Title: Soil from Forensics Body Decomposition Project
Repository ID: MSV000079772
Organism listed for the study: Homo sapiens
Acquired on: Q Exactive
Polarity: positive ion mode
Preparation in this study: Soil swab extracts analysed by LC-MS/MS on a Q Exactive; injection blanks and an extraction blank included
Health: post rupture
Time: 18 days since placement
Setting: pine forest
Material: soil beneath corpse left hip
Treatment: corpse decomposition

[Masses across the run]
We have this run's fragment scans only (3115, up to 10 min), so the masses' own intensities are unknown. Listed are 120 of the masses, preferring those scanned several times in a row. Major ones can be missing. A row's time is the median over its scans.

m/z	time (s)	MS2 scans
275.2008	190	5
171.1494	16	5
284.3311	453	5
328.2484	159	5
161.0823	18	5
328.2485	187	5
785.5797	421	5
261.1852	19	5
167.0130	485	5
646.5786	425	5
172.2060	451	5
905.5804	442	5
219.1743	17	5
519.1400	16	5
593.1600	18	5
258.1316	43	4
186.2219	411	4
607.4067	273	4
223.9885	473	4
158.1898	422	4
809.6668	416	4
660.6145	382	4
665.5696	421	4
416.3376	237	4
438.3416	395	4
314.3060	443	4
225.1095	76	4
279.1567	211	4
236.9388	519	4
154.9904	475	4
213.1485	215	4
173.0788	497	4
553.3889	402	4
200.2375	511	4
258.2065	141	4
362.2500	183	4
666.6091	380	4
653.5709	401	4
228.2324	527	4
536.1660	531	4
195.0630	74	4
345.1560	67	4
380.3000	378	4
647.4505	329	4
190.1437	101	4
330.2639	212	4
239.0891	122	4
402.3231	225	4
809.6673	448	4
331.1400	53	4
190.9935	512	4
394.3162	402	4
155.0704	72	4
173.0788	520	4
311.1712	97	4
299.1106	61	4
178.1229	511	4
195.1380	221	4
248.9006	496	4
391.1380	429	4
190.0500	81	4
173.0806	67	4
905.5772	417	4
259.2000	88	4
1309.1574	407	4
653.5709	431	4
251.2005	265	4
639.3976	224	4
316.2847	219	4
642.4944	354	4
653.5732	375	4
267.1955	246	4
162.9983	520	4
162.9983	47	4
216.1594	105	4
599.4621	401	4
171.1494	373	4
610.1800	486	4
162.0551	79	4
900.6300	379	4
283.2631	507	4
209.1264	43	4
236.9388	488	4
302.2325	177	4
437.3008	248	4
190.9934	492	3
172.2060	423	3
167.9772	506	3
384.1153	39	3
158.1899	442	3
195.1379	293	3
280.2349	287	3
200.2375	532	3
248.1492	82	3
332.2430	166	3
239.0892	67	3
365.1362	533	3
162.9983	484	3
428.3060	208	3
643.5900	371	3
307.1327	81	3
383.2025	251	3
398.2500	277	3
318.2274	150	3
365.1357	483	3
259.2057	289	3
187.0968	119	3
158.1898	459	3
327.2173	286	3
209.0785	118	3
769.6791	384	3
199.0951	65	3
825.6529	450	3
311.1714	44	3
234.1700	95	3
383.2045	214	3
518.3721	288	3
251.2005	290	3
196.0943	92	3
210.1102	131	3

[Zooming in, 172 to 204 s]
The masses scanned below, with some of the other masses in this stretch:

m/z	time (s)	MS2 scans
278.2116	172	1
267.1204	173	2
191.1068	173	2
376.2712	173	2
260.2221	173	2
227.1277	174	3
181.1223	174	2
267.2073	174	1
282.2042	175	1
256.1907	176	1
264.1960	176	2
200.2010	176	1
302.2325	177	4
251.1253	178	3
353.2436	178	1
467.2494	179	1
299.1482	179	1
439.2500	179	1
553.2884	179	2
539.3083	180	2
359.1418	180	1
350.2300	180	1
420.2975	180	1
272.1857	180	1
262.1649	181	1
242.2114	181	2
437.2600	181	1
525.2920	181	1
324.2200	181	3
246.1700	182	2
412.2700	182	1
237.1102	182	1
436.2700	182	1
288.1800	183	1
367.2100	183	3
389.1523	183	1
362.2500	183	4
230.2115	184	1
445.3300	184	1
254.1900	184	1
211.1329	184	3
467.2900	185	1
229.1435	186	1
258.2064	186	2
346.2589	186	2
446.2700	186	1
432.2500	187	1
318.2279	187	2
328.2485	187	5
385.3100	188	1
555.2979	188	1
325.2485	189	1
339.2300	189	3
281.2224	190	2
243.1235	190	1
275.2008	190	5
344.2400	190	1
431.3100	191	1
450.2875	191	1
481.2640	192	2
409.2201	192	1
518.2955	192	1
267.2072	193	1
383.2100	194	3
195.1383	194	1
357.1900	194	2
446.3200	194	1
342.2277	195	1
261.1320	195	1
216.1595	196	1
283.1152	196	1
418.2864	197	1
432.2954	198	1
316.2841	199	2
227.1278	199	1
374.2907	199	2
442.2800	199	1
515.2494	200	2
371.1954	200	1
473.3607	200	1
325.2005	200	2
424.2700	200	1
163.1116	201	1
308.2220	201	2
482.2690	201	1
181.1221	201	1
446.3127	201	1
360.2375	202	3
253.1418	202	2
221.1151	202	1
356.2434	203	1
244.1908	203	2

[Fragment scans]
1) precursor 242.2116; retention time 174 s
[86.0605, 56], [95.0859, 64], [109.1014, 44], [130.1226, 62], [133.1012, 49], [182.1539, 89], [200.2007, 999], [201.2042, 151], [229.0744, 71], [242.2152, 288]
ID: Fragments: 200.2007 C12H26NO+, 182.1539 C11H20NO+, 130.1226 C7H16NO+, 95.0859 C7H11+. Likely formula C14H27NO2 ([M+H]+, ion C14H28NO2+). Estimated probability 0.92.

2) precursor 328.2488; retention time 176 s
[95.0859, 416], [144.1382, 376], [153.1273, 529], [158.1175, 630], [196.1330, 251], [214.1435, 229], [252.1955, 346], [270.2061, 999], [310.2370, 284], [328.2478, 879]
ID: Peaks explained: 270.2061 C15H28NO3+, 158.1175 C8H16NO2+. Composition C18H34NO4+; not identified further. Estimated probability 0.99.

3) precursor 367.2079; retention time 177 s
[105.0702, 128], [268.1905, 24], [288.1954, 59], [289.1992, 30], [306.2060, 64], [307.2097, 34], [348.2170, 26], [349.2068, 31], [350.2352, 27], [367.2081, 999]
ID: Ion formula probably C21H29F2O3+.

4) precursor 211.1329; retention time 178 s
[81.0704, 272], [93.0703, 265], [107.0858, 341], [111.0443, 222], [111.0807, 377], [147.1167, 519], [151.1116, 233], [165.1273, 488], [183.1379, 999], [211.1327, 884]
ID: Fragments: 183.1379 C11H19O2+, 165.1273 C11H17O+, 147.1167 C11H15+, 111.0807 C7H11O+. Composition C12H19O3+; not identified further. May be an in-source fragment. Estimated probability 1.00.

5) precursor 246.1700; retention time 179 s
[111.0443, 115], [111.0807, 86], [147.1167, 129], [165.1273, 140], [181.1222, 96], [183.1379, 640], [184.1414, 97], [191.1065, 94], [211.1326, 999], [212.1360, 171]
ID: Fragments: 211.1326 C12H19O3+, 183.1379 C11H19O2+, 165.1273 C11H17O+. Likely formula C12H20O4 ([M+NH4]+, ion C12H24NO4+). Estimated probability 0.95.

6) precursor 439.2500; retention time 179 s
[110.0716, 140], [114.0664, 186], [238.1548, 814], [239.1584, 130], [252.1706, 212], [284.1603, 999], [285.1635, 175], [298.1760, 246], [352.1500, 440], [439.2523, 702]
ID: Fragments with one fitting formula: 114.0664 C4H8N3O+, 110.0716 C5H8N3+.

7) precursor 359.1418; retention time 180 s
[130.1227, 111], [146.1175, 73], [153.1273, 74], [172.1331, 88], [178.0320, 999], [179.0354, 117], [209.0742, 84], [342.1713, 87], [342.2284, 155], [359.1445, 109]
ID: Likely formula C19H22N2O3S ([M+H]+, ion C19H23N2O3S+). A better scan would help confirm this. Estimated probability 0.85.
Candidates for C19H22N2O3S [M+H]+, with the chance of each: CNCCN1C(=O)C(O)C(c2ccc(OC)cc2)Sc2ccccc21: 40%; Deacetyl-O-demethyldiltiazem, CN(C)CCN1C(=O)C(O)C(c2ccc(O)cc2)Sc2ccccc21: 20%; other: 40%

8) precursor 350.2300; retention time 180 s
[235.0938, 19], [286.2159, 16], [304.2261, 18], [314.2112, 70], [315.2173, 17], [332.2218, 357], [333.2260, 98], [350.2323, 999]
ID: Ion formula probably C18H33NNaO4+. Another ion of the same compound would help confirm this.

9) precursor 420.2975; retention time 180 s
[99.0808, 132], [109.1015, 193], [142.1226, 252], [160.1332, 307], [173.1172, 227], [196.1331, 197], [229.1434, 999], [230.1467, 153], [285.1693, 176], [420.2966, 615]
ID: Fragments with one fitting formula: 142.1226 C8H16NO+, 109.1015 C8H13+, 99.0808 C6H11O+.

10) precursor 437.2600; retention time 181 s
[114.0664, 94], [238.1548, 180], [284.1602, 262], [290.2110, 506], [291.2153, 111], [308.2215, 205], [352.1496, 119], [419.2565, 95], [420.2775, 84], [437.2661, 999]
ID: Fragments with one fitting formula: 114.0664 C4H8N3O+.

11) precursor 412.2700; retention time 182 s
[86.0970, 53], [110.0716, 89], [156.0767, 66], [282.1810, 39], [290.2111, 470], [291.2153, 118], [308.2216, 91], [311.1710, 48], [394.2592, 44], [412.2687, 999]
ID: Assigned ions: 308.2216 C18H30NO3+, 290.2111 C18H28NO2+. Ion formula probably C22H38NO6+. Estimated probability 0.59.

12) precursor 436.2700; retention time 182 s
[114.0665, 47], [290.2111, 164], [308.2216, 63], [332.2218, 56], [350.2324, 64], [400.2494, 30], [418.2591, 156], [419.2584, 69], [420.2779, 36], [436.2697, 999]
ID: Mass differences fit H2O to 418.2591, 2 H2O to 400.2494. Fragments with one fitting formula: 114.0665 C4H8N3O+.

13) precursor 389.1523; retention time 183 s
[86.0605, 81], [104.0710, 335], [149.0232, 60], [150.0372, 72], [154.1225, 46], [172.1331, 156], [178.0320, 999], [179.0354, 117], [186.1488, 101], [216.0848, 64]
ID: Fragments with one fitting formula: 104.0710 C4H10NO2+, 86.0605 C4H8NO+. Candidate ion formulas, none certain: C20H25N2O4S+ 0.22.

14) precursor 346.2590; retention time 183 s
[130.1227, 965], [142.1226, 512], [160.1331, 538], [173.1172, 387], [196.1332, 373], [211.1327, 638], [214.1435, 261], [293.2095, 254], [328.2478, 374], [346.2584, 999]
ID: Fragment formulas: 328.2478 C18H34NO4+, 214.1435 C11H20NO3+, 173.1172 C9H17O3+, 160.1331 C8H18NO2+, 142.1226 C8H16NO+, 130.1227 C7H16NO+. Likely formula C18H35NO5 ([M+H]+, ion C18H36NO5+). Estimated probability 0.85.

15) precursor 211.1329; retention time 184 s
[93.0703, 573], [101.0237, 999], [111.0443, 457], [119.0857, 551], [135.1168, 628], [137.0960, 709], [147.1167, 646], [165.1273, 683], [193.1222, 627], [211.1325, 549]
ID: Composition C12H19O3+; not identified further. Estimated probability 1.00.

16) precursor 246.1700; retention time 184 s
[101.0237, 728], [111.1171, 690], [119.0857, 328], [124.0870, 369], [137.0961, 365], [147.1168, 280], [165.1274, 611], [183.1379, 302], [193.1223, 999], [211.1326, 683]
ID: Assigned product ions: 193.1223 C12H17O2+, 101.0237 C4H5O3+. Likely formula C12H20O4 ([M+NH4]+, ion C12H24NO4+). Estimated probability 0.97.

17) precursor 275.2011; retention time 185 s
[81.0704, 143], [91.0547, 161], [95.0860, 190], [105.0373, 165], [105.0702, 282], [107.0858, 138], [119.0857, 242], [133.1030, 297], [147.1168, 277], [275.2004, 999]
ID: Fragments with one fitting formula: 147.1168 C11H15+, 119.0857 C9H11+, 105.0702 C8H9+, 95.0860 C7H11+, 91.0547 C7H7+. Often a marker: 91.0547 (benzyl or tropylium); isomers are possible.

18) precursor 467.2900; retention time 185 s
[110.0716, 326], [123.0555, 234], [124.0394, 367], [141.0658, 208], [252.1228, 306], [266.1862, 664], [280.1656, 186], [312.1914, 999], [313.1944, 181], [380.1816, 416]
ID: Fragments with one fitting formula: 141.0658 C6H9N2O2+, 124.0394 C6H6NO2+, 123.0555 C6H7N2O+, 110.0716 C5H8N3+. Often a marker: 110.0716 (histidine immonium); isomers are possible.

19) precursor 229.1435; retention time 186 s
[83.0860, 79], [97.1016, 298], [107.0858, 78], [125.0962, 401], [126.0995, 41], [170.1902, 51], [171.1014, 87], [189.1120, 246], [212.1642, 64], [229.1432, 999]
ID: Elutes with scan 5, and the two masses fit one molecule, C12H20O4, as [M+NH4]+ there and [M+H]+ here. So this ion is probably C12H21O4+.

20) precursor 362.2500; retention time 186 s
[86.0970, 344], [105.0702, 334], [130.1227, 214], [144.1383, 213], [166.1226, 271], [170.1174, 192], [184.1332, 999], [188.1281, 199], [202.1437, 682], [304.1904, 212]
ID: Fragments with one fitting formula: 144.1383 C8H18NO+, 130.1227 C7H16NO+, 105.0702 C8H9+, 86.0970 C5H12N+. Often a marker: 86.0970 (leucine or isoleucine immonium); isomers are possible.

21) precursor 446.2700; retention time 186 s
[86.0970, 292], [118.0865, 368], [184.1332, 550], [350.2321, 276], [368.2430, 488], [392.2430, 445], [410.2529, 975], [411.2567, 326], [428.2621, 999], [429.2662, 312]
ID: Fragments with one fitting formula: 118.0865 C5H12NO2+, 86.0970 C5H12N+. Often a marker: 86.0970 (leucine or isoleucine immonium); isomers are possible.

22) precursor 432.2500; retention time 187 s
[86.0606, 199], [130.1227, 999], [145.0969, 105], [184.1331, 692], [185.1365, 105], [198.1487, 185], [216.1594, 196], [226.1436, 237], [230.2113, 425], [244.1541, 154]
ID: Fragments with one fitting formula: 145.0969 C6H13N2O2+, 130.1227 C7H16NO+, 86.0606 C4H8NO+.

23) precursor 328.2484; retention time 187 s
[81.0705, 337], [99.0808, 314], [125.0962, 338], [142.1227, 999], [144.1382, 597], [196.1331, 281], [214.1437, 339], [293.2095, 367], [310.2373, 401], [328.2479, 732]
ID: Assigned product ions: 310.2373 C18H32NO3+, 144.1382 C8H18NO+, 142.1227 C8H16NO+. Composition C18H34NO4+; not identified further. Estimated probability 0.98.

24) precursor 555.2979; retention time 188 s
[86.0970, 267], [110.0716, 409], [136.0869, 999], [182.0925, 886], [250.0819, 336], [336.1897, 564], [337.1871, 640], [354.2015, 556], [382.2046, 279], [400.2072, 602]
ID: Fragments with one fitting formula: 136.0869 C7H10N3+, 110.0716 C5H8N3+, 86.0970 C5H12N+. Often a marker: 110.0716 (histidine immonium), 86.0970 (leucine or isoleucine immonium); isomers are possible.

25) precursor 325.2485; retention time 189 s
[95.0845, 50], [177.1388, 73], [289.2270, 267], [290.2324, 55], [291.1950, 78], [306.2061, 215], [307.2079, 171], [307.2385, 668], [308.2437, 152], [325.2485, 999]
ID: Mass differences fit H2O to 307.2385, 2 H2O to 289.2270. Ion formula probably C18H33N2O3+. This spectrum alone may not be enough to confirm it. Estimated probability 0.68.

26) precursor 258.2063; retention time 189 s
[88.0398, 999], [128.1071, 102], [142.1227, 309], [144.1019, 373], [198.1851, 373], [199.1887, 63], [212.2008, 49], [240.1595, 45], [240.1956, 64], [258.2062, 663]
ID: Mass differences fit C2H4O2 to 198.1851. Ion formula probably C14H28NO3+. A better scan would help confirm this. Estimated probability 0.85.

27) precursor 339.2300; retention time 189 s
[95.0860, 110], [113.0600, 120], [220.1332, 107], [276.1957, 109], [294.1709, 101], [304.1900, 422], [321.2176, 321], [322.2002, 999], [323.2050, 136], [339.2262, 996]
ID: Fragments with one fitting formula: 113.0600 C6H9O2+, 95.0860 C7H11+.

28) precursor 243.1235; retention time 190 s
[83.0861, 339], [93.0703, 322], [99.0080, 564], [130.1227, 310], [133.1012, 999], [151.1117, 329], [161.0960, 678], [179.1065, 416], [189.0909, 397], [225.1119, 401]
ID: Fragments with one fitting formula: 99.0080 C4H3O3+, 93.0703 C7H9+, 83.0861 C6H11+.

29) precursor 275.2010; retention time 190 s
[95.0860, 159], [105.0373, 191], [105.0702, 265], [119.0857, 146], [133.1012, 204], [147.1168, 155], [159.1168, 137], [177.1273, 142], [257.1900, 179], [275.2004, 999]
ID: Assigned product ions: 257.1900 C18H25O+, 105.0702 C8H9+, 95.0860 C7H11+. Composition C18H27O2+; not identified further. May be an in-source fragment. Estimated probability 1.00.

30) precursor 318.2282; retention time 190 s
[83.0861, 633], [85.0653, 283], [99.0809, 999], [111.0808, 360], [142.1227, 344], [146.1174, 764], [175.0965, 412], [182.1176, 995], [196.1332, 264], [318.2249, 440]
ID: Fragments with one fitting formula: 142.1227 C8H16NO+, 111.0808 C7H11O+, 99.0809 C6H11O+, 85.0653 C5H9O+, 83.0861 C6H11+. Candidate ion formulas, none certain: C16H32NO5+ 0.34.

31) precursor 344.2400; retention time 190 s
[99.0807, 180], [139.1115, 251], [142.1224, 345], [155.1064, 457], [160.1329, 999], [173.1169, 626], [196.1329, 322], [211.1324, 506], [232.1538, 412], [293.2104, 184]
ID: Fragments with one fitting formula: 99.0807 C6H11O+.

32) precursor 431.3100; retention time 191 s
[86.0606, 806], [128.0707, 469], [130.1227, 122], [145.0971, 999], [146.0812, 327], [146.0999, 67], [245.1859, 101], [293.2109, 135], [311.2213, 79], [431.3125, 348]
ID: Fragments with one fitting formula: 146.0812 C6H12NO3+, 145.0971 C6H13N2O2+, 130.1227 C7H16NO+, 128.0707 C6H10NO2+, 86.0606 C4H8NO+. Candidate ion formulas, none certain: C22H43N2O6+ 0.10.

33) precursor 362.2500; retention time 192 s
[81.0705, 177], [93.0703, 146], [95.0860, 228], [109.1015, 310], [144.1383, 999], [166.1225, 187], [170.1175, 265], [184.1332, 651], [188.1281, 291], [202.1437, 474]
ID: Fragments with one fitting formula: 144.1383 C8H18NO+, 109.1015 C8H13+, 95.0860 C7H11+, 93.0703 C7H9+, 81.0705 C6H9+.

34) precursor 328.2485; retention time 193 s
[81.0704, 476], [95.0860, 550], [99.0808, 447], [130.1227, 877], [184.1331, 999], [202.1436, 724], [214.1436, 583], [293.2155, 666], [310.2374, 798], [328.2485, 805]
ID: Composition C18H34NO4+; not identified further. Estimated probability 0.99.

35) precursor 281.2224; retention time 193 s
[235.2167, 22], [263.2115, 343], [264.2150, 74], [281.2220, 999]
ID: Fragments: 263.2115 C16H27N2O+, 235.2167 C15H27N2+. Likely formula C16H28N2O2 ([M+H]+, ion C16H29N2O2+). Estimated probability 0.98.

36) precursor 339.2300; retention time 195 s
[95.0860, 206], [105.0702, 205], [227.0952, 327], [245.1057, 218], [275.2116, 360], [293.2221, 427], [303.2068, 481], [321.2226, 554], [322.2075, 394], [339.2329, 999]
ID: Fragments with one fitting formula: 105.0702 C8H9+, 95.0860 C7H11+.

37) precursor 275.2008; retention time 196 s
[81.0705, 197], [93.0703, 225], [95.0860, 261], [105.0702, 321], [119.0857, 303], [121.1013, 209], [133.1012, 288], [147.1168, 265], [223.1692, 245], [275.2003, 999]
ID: Fragment formulas: 147.1168 C11H15+, 119.0857 C9H11+, 105.0702 C8H9+, 95.0860 C7H11+. Composition C18H27O2+; not identified further. Estimated probability 1.00. Class: Fatty Acyls.

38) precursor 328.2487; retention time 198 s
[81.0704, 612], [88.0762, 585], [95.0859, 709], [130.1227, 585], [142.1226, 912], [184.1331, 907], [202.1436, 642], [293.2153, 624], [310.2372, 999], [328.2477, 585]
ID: Fragments: 310.2372 C18H32NO3+, 184.1331 C10H18NO2+, 142.1226 C8H16NO+. Composition C18H34NO4+; not identified further. Estimated probability 0.99.

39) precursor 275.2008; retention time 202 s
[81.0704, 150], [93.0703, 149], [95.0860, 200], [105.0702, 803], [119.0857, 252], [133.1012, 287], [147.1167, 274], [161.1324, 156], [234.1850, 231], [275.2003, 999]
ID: Fragments: 161.1324 C12H17+, 147.1167 C11H15+, 119.0857 C9H11+, 105.0702 C8H9+, 95.0860 C7H11+, 81.0704 C6H9+. Composition C18H27O2+; not identified further. Estimated probability 1.00. Class: Fatty Acyls. May be an in-source fragment.

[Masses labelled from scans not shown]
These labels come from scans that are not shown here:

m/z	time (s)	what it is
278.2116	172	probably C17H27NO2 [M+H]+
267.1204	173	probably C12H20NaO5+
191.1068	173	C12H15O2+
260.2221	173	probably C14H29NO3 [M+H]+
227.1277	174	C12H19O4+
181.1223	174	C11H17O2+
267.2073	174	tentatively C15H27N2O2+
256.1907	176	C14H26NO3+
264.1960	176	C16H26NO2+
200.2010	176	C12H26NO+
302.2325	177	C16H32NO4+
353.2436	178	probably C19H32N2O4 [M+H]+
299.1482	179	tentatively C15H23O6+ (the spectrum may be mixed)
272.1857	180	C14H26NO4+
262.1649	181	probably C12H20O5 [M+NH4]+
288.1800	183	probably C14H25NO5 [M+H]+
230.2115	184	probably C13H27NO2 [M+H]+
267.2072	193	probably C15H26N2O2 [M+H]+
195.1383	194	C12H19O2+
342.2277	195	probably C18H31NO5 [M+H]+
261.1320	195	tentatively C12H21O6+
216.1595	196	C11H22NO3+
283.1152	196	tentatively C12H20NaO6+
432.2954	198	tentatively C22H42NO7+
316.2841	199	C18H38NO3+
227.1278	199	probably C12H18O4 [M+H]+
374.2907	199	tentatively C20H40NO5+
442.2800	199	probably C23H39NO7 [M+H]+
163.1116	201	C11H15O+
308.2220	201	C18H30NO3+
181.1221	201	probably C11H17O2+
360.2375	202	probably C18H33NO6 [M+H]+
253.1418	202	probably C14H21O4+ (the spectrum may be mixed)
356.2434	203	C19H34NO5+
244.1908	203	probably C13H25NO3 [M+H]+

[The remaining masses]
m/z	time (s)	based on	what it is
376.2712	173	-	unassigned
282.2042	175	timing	probably [M+Na]+ of the molecule that gives 260.2221 (C14H29NO3)
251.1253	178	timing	probably [M+Na]+ of the molecule that gives 246.1700 (C12H20O4)
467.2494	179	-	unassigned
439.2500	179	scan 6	unassigned
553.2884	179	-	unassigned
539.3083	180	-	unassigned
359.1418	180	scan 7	probably C19H22N2O3S [M+H]+
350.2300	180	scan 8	tentatively C18H33NNaO4+
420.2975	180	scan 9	unassigned
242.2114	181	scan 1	probably C14H27NO2 [M+H]+
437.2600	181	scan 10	unassigned
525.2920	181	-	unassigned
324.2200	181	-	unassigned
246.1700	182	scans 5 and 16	probably C12H20O4 [M+NH4]+
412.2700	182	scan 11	tentatively C22H38NO6+
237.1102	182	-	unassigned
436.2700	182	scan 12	unassigned
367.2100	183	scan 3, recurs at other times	tentatively C21H29F2O3+ (perhaps background, or a peak's tail)
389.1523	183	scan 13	unassigned
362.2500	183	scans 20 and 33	unassigned
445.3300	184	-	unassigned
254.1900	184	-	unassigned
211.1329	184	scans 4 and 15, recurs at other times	C12H19O3+ (perhaps background, or a peak's tail)
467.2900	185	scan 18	unassigned
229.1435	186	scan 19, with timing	probably [M+H]+ of the molecule that gives 246.1700 (C12H20O4)
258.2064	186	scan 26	tentatively C14H28NO3+
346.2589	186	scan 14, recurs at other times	probably C18H35NO5 [M+H]+ (perhaps background, or a peak's tail)
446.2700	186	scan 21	unassigned
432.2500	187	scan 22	unassigned
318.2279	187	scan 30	unassigned
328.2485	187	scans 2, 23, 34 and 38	C18H34NO4+
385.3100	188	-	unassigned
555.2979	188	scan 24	unassigned
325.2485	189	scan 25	tentatively C18H33N2O3+
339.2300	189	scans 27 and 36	unassigned
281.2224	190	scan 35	probably C16H28N2O2 [M+H]+
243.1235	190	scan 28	unassigned
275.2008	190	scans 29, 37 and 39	C18H27O2+
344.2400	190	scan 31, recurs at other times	unassigned (perhaps background, or a peak's tail)
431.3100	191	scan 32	unassigned
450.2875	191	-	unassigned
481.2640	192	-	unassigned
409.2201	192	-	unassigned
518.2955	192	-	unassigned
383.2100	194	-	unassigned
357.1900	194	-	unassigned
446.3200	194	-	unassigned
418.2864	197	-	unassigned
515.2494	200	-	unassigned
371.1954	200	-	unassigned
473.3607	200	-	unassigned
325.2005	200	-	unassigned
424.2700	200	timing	probably [M+H-H2O]+ of the molecule that gives 442.2800 (C23H39NO7)
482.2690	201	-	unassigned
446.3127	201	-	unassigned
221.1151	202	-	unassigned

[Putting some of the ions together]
- At 173 s, 2 masses probably come from one molecule, C14H29NO3: 260.2221 [M+H]+ and 282.2042 [M+Na]+.
- At 182 s, 3 masses probably come from one molecule, C12H20O4: 246.1700 [M+NH4]+, 229.1435 [M+H]+ and 251.1253 [M+Na]+.
- At 199 s, 2 masses probably come from one molecule, C23H39NO7: 442.2800 [M+H]+ and 424.2700 [M+H-H2O]+.